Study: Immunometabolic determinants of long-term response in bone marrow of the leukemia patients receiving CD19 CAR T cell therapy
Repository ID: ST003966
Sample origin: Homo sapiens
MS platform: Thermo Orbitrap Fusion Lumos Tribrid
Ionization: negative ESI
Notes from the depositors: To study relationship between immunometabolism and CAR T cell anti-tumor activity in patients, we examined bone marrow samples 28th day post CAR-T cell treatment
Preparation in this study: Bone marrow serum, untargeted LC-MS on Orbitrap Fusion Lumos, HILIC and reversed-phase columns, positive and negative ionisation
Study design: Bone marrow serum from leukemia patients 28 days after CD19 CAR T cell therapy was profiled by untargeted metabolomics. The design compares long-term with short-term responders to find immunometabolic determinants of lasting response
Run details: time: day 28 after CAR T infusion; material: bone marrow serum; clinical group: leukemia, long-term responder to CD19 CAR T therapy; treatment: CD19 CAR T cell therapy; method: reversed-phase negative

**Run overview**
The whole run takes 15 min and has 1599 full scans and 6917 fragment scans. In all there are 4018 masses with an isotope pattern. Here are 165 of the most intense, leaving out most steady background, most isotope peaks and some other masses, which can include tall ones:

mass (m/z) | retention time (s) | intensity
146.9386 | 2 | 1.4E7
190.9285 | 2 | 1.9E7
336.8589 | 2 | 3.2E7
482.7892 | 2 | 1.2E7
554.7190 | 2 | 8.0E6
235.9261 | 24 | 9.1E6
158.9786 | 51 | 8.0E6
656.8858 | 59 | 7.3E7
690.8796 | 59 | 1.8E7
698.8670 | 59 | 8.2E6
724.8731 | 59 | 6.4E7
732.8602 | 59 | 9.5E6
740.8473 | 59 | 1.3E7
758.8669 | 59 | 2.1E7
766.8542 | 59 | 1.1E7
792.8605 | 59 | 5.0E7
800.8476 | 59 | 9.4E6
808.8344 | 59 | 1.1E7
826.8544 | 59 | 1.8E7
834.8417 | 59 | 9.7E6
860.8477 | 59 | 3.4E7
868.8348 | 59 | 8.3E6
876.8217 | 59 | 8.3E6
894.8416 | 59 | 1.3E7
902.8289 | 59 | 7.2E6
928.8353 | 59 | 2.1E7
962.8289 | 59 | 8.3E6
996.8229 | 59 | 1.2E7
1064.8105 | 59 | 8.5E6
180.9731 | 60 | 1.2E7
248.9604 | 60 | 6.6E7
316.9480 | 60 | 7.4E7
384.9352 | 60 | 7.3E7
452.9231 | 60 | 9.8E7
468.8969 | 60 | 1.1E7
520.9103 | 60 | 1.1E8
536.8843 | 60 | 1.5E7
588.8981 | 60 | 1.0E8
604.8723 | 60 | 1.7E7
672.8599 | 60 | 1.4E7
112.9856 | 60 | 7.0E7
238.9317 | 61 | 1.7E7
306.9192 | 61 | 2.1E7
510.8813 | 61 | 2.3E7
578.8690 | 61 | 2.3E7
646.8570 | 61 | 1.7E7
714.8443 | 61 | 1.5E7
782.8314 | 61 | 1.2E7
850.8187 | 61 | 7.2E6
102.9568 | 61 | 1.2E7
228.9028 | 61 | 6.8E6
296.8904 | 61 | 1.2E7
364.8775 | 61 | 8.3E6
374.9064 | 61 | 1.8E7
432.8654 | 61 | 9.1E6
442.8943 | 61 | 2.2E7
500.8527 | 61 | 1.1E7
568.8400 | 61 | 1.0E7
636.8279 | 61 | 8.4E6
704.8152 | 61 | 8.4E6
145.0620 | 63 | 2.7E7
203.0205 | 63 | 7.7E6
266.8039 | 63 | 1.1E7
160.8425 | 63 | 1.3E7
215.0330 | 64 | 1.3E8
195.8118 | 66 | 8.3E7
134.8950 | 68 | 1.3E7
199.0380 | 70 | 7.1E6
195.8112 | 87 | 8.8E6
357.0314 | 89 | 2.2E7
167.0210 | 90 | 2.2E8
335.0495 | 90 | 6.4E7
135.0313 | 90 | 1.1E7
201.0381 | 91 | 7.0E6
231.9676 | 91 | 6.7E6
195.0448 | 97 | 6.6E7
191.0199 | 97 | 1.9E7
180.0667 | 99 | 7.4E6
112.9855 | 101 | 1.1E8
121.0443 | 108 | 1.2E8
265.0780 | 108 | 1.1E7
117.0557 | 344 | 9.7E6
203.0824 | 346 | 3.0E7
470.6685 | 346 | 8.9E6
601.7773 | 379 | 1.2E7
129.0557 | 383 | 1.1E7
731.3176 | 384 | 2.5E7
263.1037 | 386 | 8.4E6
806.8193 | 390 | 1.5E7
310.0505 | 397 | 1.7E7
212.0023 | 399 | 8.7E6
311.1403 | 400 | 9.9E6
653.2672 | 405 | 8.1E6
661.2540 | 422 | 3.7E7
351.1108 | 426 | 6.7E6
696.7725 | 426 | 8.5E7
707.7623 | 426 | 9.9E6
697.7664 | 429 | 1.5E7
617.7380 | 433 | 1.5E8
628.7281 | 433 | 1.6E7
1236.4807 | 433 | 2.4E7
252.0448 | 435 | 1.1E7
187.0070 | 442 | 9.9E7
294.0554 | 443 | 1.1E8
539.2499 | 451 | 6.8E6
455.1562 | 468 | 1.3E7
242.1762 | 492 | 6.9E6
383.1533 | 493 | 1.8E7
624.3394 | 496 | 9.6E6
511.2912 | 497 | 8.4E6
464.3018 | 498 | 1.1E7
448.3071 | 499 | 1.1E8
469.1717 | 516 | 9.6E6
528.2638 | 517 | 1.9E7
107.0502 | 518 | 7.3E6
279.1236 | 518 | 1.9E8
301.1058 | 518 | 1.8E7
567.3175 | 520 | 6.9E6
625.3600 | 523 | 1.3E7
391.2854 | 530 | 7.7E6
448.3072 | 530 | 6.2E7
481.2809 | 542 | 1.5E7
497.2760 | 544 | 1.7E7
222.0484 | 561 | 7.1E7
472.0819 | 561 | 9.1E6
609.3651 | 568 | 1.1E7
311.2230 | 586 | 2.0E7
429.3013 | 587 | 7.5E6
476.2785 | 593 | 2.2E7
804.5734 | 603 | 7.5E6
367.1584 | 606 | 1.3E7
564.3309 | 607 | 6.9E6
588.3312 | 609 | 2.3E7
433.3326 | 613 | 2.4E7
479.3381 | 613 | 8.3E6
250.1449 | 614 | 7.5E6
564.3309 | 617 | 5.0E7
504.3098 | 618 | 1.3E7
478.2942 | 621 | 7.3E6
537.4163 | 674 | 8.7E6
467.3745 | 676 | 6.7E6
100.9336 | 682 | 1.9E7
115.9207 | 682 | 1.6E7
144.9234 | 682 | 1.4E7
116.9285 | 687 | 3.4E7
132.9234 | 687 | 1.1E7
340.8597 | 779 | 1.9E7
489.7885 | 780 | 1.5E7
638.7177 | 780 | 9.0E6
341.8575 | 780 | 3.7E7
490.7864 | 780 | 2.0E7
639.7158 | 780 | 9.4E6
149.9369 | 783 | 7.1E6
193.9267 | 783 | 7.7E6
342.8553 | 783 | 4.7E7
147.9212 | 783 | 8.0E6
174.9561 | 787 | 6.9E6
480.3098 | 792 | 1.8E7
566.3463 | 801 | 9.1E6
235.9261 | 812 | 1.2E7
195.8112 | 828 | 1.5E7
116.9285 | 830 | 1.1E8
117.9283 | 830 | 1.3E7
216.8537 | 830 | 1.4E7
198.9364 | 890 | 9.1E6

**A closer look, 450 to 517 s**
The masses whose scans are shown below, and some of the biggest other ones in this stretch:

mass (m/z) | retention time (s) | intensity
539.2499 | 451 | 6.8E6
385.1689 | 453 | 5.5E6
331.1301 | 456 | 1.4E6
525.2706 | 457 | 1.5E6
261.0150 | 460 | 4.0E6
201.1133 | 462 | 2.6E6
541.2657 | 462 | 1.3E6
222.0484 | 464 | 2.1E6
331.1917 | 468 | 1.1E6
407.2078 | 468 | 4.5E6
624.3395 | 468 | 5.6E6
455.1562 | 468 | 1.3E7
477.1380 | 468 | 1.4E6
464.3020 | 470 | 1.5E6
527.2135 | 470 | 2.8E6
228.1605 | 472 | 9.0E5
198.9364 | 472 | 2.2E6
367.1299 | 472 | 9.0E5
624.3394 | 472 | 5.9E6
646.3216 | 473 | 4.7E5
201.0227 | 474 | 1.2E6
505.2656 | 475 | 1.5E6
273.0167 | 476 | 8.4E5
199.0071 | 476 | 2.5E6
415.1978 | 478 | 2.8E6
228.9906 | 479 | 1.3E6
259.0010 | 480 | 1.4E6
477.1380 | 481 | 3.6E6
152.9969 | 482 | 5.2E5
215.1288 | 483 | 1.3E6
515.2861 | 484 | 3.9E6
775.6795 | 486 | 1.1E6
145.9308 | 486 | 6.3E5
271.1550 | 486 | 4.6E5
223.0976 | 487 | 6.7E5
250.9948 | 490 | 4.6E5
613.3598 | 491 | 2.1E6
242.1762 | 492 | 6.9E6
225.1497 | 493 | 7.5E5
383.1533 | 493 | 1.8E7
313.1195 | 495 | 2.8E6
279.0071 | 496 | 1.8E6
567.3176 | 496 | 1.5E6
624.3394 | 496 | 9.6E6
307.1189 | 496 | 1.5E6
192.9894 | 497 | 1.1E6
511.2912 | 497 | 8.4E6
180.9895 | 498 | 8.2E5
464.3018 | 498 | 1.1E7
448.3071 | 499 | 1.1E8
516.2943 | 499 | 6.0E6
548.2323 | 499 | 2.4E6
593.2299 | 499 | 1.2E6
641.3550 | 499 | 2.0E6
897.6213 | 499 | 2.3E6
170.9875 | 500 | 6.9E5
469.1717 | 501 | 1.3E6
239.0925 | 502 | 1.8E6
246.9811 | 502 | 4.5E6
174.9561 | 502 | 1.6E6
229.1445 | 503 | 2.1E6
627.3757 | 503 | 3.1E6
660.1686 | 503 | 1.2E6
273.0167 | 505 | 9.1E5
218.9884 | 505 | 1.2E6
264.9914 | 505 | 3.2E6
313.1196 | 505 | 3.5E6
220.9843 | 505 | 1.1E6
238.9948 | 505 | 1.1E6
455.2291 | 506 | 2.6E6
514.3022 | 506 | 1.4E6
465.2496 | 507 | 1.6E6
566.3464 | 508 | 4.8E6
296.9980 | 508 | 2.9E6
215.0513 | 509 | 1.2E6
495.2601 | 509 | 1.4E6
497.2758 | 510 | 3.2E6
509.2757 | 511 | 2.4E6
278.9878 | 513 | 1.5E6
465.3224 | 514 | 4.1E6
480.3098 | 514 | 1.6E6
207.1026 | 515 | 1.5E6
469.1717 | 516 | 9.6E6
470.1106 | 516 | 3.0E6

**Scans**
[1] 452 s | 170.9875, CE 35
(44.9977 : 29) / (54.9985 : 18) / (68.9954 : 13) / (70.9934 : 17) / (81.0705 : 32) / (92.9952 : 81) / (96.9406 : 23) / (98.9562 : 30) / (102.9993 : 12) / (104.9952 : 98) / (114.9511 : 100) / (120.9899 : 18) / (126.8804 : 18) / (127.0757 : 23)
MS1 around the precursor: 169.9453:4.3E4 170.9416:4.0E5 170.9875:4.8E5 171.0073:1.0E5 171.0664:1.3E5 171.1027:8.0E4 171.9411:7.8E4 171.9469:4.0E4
Tentative composition C5F5O-. This spectrum alone may not be enough to confirm it. Some main peaks are unassigned, so the spectrum may be mixed. The spectrum may be mixed.

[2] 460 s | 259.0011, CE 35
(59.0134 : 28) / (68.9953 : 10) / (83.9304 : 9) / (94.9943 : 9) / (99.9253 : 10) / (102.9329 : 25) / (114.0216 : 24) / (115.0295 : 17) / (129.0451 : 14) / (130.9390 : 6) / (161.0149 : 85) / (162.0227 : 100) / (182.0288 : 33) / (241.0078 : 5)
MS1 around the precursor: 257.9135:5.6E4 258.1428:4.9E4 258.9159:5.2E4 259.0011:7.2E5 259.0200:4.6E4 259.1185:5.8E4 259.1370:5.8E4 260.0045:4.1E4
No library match. No formula scored well.

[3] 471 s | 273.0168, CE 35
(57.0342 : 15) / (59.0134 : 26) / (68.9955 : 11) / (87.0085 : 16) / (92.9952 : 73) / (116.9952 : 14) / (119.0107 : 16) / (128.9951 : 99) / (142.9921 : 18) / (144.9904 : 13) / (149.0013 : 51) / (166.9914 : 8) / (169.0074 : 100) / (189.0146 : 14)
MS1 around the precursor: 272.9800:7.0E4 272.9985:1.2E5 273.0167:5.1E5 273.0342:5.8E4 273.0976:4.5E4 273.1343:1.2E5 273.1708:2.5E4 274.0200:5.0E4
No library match. No formula scored well.

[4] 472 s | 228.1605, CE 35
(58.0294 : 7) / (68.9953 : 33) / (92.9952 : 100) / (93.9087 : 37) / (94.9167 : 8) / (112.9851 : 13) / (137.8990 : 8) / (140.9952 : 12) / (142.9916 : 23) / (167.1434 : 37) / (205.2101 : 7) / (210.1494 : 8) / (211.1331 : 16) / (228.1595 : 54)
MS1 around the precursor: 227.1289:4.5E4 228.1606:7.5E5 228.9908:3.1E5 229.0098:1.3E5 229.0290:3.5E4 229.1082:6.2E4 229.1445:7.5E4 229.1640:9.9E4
Likely formula C12H23NO3 ([M-H]-, ion C12H22NO3-). Some main peaks are unassigned, so the spectrum may be mixed.

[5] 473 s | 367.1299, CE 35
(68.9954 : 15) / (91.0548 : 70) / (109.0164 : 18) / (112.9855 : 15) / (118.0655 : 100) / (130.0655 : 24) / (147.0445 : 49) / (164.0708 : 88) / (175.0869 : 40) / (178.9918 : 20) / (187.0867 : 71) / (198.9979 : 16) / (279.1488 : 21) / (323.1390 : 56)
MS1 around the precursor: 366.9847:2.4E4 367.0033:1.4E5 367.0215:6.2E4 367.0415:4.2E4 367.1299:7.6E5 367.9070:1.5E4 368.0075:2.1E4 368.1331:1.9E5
Likely formula C20H20N2O5 ([M-H]-, ion C20H19N2O5-).
Peak formulas, by exact mass: 91.0548 C7H7-; 109.0164 C5H3NO2-•; 118.0655 C8H8N-; 130.0655 C9H8N-; 147.0445 C9H7O2-; 164.0708 C9H10NO2-; 175.0869 C10H11N2O-; 187.0867 C11H11N2O-; 279.1488 C18H19N2O- (loss of C2O4); 323.1390 C19H19N2O3- (loss of CO2)

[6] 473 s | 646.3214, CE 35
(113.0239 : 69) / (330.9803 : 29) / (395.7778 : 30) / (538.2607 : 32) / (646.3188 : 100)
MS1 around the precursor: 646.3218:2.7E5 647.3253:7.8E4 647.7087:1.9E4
Likely formula C32H51NO11 ([M+Na-2H]-, ion C32H49NNaO11-). Another ion of the same compound would help confirm this.
Peak formulas, by exact mass: 113.0239 C5H5O3-; 538.2607 C25H41NNaO10-; 646.3188 precursor

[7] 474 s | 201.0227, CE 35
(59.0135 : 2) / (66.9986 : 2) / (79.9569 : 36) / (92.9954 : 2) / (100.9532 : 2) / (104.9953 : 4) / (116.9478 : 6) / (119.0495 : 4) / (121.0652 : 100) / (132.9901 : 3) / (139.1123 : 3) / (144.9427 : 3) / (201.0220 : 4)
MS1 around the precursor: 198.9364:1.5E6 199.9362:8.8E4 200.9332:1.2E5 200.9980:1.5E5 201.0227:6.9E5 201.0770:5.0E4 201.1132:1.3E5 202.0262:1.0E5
Likely formula C8H10O4S ([M-H]-, ion C8H9O4S-).
Structure candidates for C8H10O4S [M-H]-, most likely first: 4-ethylphenyl hydrogen sulfate, CCc1ccc(OS(=O)(=O)O)cc1: 9%; 2,4-dimethylphenyl hydrogen sulfate, Cc1ccc(OS(=O)(=O)O)c(C)c1: 7%; (3,4-dimethylphenyl) hydrogen sulfate, Cc1ccc(OS(=O)(=O)O)cc1C (in silico): 6%; 2,5-dimethylphenyl hydrogen sulfate, Cc1ccc(C)c(OS(=O)(=O)O)c1: 5%; something else: 73%
Peak formulas, by exact mass: 121.0652 C8H9O- (loss of SO3); 201.0220 precursor

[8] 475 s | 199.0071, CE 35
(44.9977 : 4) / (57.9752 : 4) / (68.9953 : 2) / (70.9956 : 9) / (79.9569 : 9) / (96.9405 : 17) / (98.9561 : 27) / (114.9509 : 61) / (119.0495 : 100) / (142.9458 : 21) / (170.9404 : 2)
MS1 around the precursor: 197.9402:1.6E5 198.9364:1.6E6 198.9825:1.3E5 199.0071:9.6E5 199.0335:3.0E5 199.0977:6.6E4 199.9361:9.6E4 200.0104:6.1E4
Likely formula C8H8O4S ([M-H]-, ion C8H7O4S-). Some main peaks are unassigned, so the spectrum may be mixed. The spectrum may be mixed.

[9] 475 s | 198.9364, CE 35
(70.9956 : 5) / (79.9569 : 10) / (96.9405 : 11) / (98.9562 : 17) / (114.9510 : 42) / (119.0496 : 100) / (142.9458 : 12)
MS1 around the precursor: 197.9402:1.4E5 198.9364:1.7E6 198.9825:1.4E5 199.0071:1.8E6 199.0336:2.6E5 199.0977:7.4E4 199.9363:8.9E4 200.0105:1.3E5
Reads as inorganic or metal-containing ion. A better scan would help confirm this. The spectrum may be mixed.

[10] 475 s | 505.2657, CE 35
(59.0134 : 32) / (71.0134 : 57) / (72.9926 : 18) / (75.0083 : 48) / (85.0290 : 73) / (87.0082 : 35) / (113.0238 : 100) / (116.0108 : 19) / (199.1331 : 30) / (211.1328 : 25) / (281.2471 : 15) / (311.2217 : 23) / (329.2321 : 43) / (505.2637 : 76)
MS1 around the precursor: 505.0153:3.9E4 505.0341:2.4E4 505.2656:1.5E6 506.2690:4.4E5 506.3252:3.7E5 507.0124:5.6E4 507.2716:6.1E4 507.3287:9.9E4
Ion formula C24H41O11-; adduct and structure open.
Peak formulas, by exact mass: 59.0134 C2H3O2-; 71.0134 C3H3O2-; 72.9926 C2HO3-; 75.0083 C2H3O3-; 85.0290 C4H5O2-; 87.0082 C3H3O3-; 113.0238 C5H5O3-; 199.1331 C11H19O3-; 211.1328 C12H19O3-; 281.2471 C18H33O2-; 311.2217 C18H31O4-; 329.2321 C18H33O5-; 505.2637 precursor

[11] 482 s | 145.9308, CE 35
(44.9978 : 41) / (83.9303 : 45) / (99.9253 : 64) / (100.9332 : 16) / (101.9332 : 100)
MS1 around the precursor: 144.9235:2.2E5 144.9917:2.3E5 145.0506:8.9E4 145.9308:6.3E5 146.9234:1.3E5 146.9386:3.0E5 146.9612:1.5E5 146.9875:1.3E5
Reads as inorganic or metal-containing ion.

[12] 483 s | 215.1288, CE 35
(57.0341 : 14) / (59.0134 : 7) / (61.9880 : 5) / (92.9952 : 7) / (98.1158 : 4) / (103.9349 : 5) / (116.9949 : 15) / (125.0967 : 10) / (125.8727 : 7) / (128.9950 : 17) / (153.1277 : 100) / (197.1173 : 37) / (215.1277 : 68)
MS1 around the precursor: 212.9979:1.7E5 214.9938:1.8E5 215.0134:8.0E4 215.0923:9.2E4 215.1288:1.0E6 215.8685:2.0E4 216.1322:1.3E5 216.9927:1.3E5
Likely Undecanedioic acid, O=C(O)CCCCCCCCCC(=O)O (C11H20O4, [M-H]-).
Structure candidates for C11H20O4 [M-H]-, most likely first: Undecanedioic acid, O=C(O)CCCCCCCCCC(=O)O: 71%; something else: 29%
Peak formulas, by exact mass: 57.0341 C3H5O-; 59.0134 C2H3O2- acetate or sugar cross-ring ion; 125.0967 C8H13O- (loss of C3H6O3); 153.1277 C10H17O- (loss of CH2O3); 197.1173 C11H17O3- (loss of H2O); 215.1277 precursor

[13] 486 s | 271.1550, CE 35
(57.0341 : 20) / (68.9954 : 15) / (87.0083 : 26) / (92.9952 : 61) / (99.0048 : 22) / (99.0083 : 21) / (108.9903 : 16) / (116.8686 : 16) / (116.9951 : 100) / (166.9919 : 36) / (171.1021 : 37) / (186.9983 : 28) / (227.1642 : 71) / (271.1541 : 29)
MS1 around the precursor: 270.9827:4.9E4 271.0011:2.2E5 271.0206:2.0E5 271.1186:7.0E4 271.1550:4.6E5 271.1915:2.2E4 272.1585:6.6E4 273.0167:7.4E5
Ion formula C14H23O5-; adduct and structure open. A better scan would help confirm this. Some main peaks are unassigned, so the spectrum may be mixed. The spectrum may be mixed.

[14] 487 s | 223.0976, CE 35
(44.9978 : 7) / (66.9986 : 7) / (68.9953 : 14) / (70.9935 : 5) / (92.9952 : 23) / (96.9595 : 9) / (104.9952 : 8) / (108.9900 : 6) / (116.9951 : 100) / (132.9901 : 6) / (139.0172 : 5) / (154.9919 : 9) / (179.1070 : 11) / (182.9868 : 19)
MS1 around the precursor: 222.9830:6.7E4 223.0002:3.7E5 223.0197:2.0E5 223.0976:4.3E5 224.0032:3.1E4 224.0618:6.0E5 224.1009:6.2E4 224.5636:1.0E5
Tentative composition C12H15O4-. Some main peaks are unassigned, so the spectrum may be mixed. The spectrum may be mixed.

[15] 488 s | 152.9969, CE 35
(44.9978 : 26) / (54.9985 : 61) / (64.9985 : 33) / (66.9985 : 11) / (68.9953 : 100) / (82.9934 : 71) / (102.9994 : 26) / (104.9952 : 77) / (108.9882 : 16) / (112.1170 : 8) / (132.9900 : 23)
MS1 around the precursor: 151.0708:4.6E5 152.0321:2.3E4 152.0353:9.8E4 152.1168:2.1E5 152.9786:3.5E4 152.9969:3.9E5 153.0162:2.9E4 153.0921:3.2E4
Likely formula C5H2F4O ([M-H]-, ion C5HF4O-).
Structure candidates for C5H2F4O [M-H]-, most likely first: 2-fluoro-5-(trifluoromethyl)furan, Fc1ccc(C(F)(F)F)o1: 11%; O=C(CC#CF)C(F)(F)F (in silico): 3%; something else: 86%
Peak formulas, by exact mass: 54.9985 C3F- (loss of C2HF3O); 66.9985 C4F- (loss of CHF3O); 68.9953 CF3- (loss of C4HFO); 82.9934 C4FO- (loss of CHF3); 102.9994 C4HF2O- (loss of CF2); 104.9952 C4F3- (loss of CHFO); 132.9900 C5F3O- (loss of HF)

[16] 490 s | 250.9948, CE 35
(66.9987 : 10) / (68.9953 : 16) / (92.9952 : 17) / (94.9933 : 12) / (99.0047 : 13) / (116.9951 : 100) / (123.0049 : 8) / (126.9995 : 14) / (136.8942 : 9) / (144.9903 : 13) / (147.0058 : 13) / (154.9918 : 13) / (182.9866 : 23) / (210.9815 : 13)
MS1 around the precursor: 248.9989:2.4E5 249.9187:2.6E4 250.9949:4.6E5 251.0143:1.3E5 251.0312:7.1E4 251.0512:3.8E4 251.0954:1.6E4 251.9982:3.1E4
Tentative composition C7H2F7O2-.
Peak formulas, by exact mass: 66.9987 C4F-; 68.9953 CF3-; 92.9952 C3F3-; 99.0047 C5HF2-; 116.9951 C5F3-; 144.9903 C3HF4O2-; 154.9918 C5F5- (loss of C2H2F2O2)

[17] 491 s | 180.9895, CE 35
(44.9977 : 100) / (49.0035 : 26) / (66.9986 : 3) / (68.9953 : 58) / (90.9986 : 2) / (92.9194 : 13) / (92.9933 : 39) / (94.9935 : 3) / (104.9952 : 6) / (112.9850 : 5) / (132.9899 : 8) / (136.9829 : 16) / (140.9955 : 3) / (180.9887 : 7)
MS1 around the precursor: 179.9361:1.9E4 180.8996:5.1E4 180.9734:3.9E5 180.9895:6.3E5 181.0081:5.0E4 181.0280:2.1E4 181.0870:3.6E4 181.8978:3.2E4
Ion formula C4F7-; adduct and structure open. Another ion of the same compound would help confirm this. Some main peaks are unassigned, so the spectrum may be mixed.

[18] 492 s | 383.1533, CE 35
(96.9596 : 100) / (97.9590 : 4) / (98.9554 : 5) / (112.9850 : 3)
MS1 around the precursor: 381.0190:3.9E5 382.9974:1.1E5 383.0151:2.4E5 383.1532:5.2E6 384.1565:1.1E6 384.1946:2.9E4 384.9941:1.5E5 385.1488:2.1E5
Likely formula C19H28O6S ([M-H]-, ion C19H27O6S-).
Structure candidates for C19H28O6S [M-H]-, most likely first: 3beta-sulfooxy-16alpha-hydroxy-androst-5-en-17-one, CC12CCC3C(CC=C4CC(OS(=O)(=O)O)CCC43C)C1CC(O)C2=O: 22%; CC12CCC3C(C(O)C=C4CC(OS(=O)(=O)O)CCC43C)C1CCC2=O: 9%; CC12CCC3C(CC=C4CC(O)(OS(=O)(=O)O)CCC43C)C1CCC2=O: 5%; 11-ketoetiocholanolone sulfate, CC12CC(=O)C3C(CCC4CC(OS(=O)(=O)O)CCC43C)C1CCC2=O: 5%; 19-hydroxy-17-oxoandrost-5-en-3-yl sulfuric acid, CC12CCC3C(CC=C4CC(OS(=O)(=O)O)CCC43CO)C1CCC2=O: 4%; something else: 55%
Peak formulas, by exact mass: 96.9596 HO4S-

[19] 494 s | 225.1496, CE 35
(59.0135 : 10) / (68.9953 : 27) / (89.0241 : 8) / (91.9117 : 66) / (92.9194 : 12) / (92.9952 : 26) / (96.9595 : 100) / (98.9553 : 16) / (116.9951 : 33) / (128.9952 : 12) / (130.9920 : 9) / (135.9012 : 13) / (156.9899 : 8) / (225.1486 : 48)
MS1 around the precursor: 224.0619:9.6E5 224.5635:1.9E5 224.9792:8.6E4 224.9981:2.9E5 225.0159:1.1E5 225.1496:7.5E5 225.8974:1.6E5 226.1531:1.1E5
Ion formula C13H21O3-; adduct and structure open. Another ion of the same compound would help confirm this. Some main peaks are unassigned, so the spectrum may be mixed. The spectrum may be mixed.

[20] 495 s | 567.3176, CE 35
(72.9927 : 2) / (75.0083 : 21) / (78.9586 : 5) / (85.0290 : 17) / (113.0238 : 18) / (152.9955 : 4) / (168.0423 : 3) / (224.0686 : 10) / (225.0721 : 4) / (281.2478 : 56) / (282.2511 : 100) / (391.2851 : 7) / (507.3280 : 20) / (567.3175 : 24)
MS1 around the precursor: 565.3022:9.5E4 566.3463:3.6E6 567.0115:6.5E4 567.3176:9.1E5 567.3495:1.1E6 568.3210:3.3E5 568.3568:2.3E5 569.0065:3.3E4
Likely formula C30H48O10 ([M-H]-, ion C30H47O10-). Likely class: Steroids and steroid derivatives. The spectrum may be mixed.
Structure candidates for C30H48O10 [M-H]-, most likely first: CC(CCC(=O)O)C1CCC2C3C(O)CC4CC(OC5OC(C(=O)O)C(O)C(O)C5O)CCC4(C)C3CCC12C: 10%; hyodeoxycholate 6-O-(beta-glucuronate), CC(CCC(=O)O)C1CCC2C3CC(OC4OC(C(=O)O)C(O)C(O)C4O)C4CC(O)CCC4(C)C3CCC12C: 7%; deoxycholic acid 3-glucuronide, CC(CCC(=O)O)C1CCC2C3CCC4CC(OC5OC(C(=O)O)C(O)C(O)C5O)CCC4(C)C3CC(O)C12C: 3%; something else: 80%
Peak formulas, by exact mass: 75.0083 C2H3O3-; 85.0290 C4H5O2-; 113.0238 C5H5O3-; 224.0686 C11H12O5-•; 281.2478 C18H33O2-; 567.3175 precursor

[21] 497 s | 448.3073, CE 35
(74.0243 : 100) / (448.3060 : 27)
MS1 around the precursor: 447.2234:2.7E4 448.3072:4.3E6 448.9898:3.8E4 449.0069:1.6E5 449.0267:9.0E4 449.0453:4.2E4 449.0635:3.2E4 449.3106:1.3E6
[M-H]- of C26H43NO5; probably Glycoursodeoxycholic acid, CC(CCC(=O)NCC(=O)O)C1CCC2C3C(O)CC4CC(O)CCC4(C)C3CCC12C or a near isomer.
Peak formulas, by exact mass: 74.0243 C2H4NO2-; 448.3060 precursor

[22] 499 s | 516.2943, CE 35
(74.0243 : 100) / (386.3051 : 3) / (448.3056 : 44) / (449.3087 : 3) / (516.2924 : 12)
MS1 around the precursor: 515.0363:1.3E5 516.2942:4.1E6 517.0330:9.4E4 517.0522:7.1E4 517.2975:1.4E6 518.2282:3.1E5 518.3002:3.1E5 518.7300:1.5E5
Elutes with scan 21, and together they fit one molecule, C26H43NO5, as [M-H]- there and [M-H+HCOONa]- here. [M-H+HCOONa]- of C26H43NO5; probably Glycoursodeoxycholic acid, CC(CCC(=O)NCC(=O)O)C1CCC2C3C(O)CC4CC(O)CCC4(C)C3CCC12C or a near isomer. Another ion of the same compound would help confirm this.
Peak formulas, by exact mass: 74.0243 C2H4NO2-; 448.3056 C26H42NO5- (loss of CHNaO2); 516.2924 precursor

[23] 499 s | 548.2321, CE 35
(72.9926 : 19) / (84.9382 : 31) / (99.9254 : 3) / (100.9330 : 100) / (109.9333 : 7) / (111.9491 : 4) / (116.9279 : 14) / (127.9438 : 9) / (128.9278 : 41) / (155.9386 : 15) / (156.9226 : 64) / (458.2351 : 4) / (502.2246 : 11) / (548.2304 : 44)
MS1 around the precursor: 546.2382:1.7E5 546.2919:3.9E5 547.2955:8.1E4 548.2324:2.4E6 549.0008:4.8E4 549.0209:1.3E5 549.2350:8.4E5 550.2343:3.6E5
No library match. No formula scored well. Precursor loses CH2O2 to 502.2246.

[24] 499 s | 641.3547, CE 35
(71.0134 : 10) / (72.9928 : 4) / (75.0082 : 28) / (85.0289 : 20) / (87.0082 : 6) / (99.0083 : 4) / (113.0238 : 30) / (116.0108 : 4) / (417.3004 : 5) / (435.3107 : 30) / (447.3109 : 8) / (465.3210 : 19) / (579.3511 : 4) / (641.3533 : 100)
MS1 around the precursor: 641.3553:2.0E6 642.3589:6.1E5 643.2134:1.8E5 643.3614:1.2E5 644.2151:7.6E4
Likely formula C33H54O12 ([M-H]-, ion C33H53O12-).
Peak formulas, by exact mass: 71.0134 C3H3O2-; 72.9928 C2HO3-; 75.0082 C2H3O3-; 85.0289 C4H5O2-; 87.0082 C3H3O3-; 99.0083 C4H3O3-; 113.0238 C5H5O3-; 465.3210 C27H45O6-; 579.3511 C32H51O9- (loss of CH2O3); 641.3533 precursor

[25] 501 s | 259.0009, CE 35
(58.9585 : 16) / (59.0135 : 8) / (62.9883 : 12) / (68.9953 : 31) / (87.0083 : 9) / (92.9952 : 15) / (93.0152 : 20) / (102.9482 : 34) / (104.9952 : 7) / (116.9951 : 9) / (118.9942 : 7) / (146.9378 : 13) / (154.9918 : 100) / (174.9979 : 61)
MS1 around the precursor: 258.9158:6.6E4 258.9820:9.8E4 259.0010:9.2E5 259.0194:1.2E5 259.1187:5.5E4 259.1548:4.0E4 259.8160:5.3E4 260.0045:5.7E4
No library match. No formula scored well.

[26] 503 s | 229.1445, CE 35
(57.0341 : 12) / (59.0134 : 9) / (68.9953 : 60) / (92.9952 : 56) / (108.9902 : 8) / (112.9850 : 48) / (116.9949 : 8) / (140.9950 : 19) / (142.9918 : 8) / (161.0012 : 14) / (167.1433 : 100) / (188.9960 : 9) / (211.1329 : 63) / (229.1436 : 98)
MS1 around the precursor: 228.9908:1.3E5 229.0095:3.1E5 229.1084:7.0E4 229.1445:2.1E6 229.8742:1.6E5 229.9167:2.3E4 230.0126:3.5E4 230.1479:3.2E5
Likely formula C12H22O4 ([M-H]-, ion C12H21O4-).

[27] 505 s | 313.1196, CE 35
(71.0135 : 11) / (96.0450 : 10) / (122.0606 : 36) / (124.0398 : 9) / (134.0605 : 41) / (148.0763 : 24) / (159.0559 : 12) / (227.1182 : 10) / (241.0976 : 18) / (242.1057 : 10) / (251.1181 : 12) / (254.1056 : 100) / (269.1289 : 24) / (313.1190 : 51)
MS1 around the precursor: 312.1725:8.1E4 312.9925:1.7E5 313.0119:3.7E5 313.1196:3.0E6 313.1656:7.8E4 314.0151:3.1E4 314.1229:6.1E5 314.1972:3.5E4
Likely formula C17H18N2O4 ([M-H]-, ion C17H17N2O4-).
Structure candidates for C17H18N2O4 [M-H]-, most likely first: C=CC1=C(C)C(=O)NC1=Cc1[nH]c(C=O)c(CCC(=O)O)c1C: 11%; C=CC1=C(C)C(=Cc2[nH]c(C=O)c(CCC(=O)O)c2C)NC1=O: 9%; something else: 80%
Peak formulas, by exact mass: 71.0135 C3H3O2-; 96.0450 C5H6NO-; 122.0606 C7H8NO-; 124.0398 C6H6NO2-; 134.0605 C8H8NO-; 148.0763 C9H10NO-; 159.0559 C9H7N2O-; 227.1182 C14H15N2O- (loss of C3H2O3); 241.0976 C14H13N2O2- (loss of C3H4O2); 251.1181 C16H15N2O- (loss of CH2O3); 254.1056 C15H14N2O2-•; 269.1289 C16H17N2O2- (loss of CO2); 313.1190 precursor

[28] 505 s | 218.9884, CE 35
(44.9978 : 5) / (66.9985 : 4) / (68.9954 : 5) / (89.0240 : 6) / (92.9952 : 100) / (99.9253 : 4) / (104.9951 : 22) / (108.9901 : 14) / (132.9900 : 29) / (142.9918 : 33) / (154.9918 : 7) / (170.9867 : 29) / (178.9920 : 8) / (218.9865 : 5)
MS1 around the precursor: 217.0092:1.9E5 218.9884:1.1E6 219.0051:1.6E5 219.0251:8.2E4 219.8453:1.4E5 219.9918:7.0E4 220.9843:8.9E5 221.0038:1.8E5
Tentative composition C6HF6O2-.
Peak formulas, by exact mass: 44.9978 CHO2-; 66.9985 C4F-; 68.9954 CF3-; 92.9952 C3F3-; 104.9951 C4F3-; 108.9901 C3F3O-; 132.9900 C5F3O- (loss of CHF3O); 142.9918 C4F5- (loss of C2HFO2); 154.9918 C5F5- (loss of CHFO2); 218.9865 precursor

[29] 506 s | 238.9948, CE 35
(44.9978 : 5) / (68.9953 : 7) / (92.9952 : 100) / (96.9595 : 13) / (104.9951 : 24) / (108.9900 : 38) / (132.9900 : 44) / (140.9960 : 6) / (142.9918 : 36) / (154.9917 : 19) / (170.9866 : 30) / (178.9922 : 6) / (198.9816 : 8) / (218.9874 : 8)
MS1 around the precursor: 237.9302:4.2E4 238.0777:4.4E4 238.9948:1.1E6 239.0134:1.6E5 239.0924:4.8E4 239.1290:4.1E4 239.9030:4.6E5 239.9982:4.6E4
Tentative composition C6H2F7O2-.
Peak formulas, by exact mass: 44.9978 CHO2-; 68.9953 CF3-; 92.9952 C3F3-; 104.9951 C4F3-; 108.9900 C3F3O-; 140.9960 C4HF4O- (loss of C2HF3O); 142.9918 C4F5- (loss of C2H2F2O2); 154.9917 C5F5- (loss of CH2F2O2); 170.9866 C5F5O- (loss of CH2F2O); 178.9922 C4HF6O- (loss of C2HFO); 218.9874 C6HF6O2- (loss of HF)

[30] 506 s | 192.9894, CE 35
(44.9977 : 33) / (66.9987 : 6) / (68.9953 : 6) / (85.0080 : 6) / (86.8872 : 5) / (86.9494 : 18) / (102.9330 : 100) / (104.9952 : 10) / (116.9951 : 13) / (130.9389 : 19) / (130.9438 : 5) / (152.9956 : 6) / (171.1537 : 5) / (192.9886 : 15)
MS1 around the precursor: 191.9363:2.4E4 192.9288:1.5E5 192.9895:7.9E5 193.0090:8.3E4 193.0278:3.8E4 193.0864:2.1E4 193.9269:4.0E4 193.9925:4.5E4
Tentative composition C5F7-. Another ion of the same compound would help confirm this. Some main peaks are unassigned, so the spectrum may be mixed.

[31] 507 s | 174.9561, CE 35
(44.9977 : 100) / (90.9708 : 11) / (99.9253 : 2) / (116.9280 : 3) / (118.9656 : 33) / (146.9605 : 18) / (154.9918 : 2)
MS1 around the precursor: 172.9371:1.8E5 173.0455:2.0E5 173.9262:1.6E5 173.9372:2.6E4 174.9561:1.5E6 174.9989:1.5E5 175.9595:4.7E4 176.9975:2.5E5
Reads as inorganic or metal-containing ion.

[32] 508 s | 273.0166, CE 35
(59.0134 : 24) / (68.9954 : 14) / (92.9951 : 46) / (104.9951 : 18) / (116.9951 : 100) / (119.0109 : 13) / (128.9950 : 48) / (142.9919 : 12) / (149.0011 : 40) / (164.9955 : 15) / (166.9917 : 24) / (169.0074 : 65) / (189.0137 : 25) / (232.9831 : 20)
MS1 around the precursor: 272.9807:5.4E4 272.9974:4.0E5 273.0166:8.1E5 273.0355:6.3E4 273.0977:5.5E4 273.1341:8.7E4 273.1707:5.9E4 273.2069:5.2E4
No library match. No formula scored well.

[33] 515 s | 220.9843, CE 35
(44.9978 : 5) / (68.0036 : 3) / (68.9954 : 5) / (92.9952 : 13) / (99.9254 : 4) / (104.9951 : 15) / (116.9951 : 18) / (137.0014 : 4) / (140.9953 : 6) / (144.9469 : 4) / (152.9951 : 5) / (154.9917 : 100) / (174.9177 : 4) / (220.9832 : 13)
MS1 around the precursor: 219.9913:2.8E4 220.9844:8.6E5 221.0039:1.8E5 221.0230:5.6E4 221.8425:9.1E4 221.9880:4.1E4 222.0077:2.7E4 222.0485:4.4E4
Tentative composition C6F7O-. Another ion of the same compound would help confirm this.
Peak formulas, by exact mass: 68.9954 CF3-; 92.9952 C3F3-; 104.9951 C4F3-; 116.9951 C5F3-; 154.9917 C5F5- (loss of CF2O); 220.9832 precursor

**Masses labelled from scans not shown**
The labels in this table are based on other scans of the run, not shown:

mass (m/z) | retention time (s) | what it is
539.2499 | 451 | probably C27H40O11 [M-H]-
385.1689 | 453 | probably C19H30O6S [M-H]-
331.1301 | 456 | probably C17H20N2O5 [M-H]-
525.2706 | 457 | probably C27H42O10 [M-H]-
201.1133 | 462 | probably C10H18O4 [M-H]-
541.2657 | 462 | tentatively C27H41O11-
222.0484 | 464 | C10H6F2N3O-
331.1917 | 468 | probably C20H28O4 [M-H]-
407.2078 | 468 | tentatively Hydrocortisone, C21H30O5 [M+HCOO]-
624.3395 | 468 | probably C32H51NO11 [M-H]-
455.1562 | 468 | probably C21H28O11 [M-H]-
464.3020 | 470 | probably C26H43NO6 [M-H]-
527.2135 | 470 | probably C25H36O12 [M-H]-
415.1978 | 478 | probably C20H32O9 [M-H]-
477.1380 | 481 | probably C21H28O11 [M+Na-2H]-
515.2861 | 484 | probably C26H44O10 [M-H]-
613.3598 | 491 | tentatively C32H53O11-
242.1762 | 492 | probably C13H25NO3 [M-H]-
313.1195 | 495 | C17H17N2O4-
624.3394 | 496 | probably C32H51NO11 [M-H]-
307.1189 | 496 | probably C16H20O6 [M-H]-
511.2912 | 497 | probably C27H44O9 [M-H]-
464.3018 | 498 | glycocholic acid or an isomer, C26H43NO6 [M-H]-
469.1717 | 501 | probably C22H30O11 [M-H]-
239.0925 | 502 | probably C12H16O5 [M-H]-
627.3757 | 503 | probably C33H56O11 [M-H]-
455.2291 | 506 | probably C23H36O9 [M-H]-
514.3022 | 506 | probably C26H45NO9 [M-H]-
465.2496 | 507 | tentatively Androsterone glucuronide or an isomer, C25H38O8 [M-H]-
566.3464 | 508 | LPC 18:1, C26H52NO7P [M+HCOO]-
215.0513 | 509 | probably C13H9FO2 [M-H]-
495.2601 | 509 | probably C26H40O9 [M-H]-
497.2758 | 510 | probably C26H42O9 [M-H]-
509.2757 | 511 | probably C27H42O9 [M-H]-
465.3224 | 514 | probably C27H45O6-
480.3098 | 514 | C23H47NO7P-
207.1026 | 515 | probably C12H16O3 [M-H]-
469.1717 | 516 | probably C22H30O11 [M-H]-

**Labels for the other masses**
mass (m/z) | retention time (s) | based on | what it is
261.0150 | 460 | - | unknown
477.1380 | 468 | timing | probably [M+Na-2H]- of the molecule that gives 455.1562 (C21H28O11)
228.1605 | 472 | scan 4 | probably C12H23NO3 [M-H]- (the spectrum may be mixed)
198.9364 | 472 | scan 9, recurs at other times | probably an inorganic or metal-containing ion (perhaps background, or a peak's tail)
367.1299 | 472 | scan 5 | probably C20H20N2O5 [M-H]-
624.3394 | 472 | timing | probably [M-H]- of the molecule that gives 646.3216 (C32H51NO11)
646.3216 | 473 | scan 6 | probably C32H51NO11 [M+Na-2H]-
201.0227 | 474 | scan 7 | probably C8H10O4S [M-H]-
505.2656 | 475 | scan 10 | C24H41O11-
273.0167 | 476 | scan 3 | unknown
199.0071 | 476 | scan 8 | probably C8H8O4S [M-H]- (the spectrum may be mixed)
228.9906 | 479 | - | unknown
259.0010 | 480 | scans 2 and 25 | unknown
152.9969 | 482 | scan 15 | probably C5H2F4O [M-H]-
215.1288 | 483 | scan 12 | likely Undecanedioic acid, C11H20O4 [M-H]-
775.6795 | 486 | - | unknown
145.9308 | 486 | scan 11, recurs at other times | probably an inorganic or metal-containing ion (perhaps background, or a peak's tail)
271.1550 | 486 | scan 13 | probably C14H23O5- (the spectrum may be mixed)
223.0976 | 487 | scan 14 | tentatively C12H15O4- (the spectrum may be mixed)
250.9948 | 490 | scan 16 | tentatively C7H2F7O2-
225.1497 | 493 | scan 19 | probably C13H21O3- (the spectrum may be mixed)
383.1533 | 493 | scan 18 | probably C19H28O6S [M-H]-
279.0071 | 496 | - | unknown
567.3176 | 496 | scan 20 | probably C30H48O10 [M-H]- (the spectrum may be mixed)
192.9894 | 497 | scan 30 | tentatively C5F7- (the spectrum may be mixed)
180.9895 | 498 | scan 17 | probably C4F7- (the spectrum may be mixed)
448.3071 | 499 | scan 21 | likely Glycoursodeoxycholic acid or an isomer, C26H43NO5 [M-H]-
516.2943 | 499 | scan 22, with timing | probably [M-H+HCOONa]- of the molecule that gives 448.3071 (likely Glycoursodeoxycholic acid or an isomer)
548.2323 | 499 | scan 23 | unknown
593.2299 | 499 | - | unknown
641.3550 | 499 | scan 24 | probably C33H54O12 [M-H]-
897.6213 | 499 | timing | probably [2M-H]- of the molecule that gives 448.3071 (likely Glycoursodeoxycholic acid or an isomer)
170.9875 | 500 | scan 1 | tentatively C5F5O- (the spectrum may be mixed)
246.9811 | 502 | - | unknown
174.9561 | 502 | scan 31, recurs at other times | probably an inorganic or metal-containing ion (perhaps background, or a peak's tail)
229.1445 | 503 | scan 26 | probably C12H22O4 [M-H]-
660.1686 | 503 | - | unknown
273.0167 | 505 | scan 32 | unknown
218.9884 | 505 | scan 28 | tentatively C6HF6O2-
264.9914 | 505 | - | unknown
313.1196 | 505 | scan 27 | probably C17H18N2O4 [M-H]-
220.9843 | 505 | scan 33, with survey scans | probably an isotope peak of 218.9884, and not the ion that its scan alone suggests
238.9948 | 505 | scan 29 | tentatively C6H2F7O2-
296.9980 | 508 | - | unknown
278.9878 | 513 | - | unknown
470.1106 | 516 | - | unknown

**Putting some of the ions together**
- At 468 s, 2 masses probably come from one molecule, C21H28O11: 455.1562 [M-H]- and 477.1380 [M+Na-2H]-.
- At 473 s, 2 masses probably come from one molecule, C32H51NO11: 646.3216 [M+Na-2H]- and 624.3394 [M-H]-.
- At 499 s, 3 masses probably come from one molecule, likely Glycoursodeoxycholic acid or an isomer (C26H43NO5): 448.3071 [M-H]-, 516.2943 [M-H+HCOONa]- and 897.6213 [2M-H]-.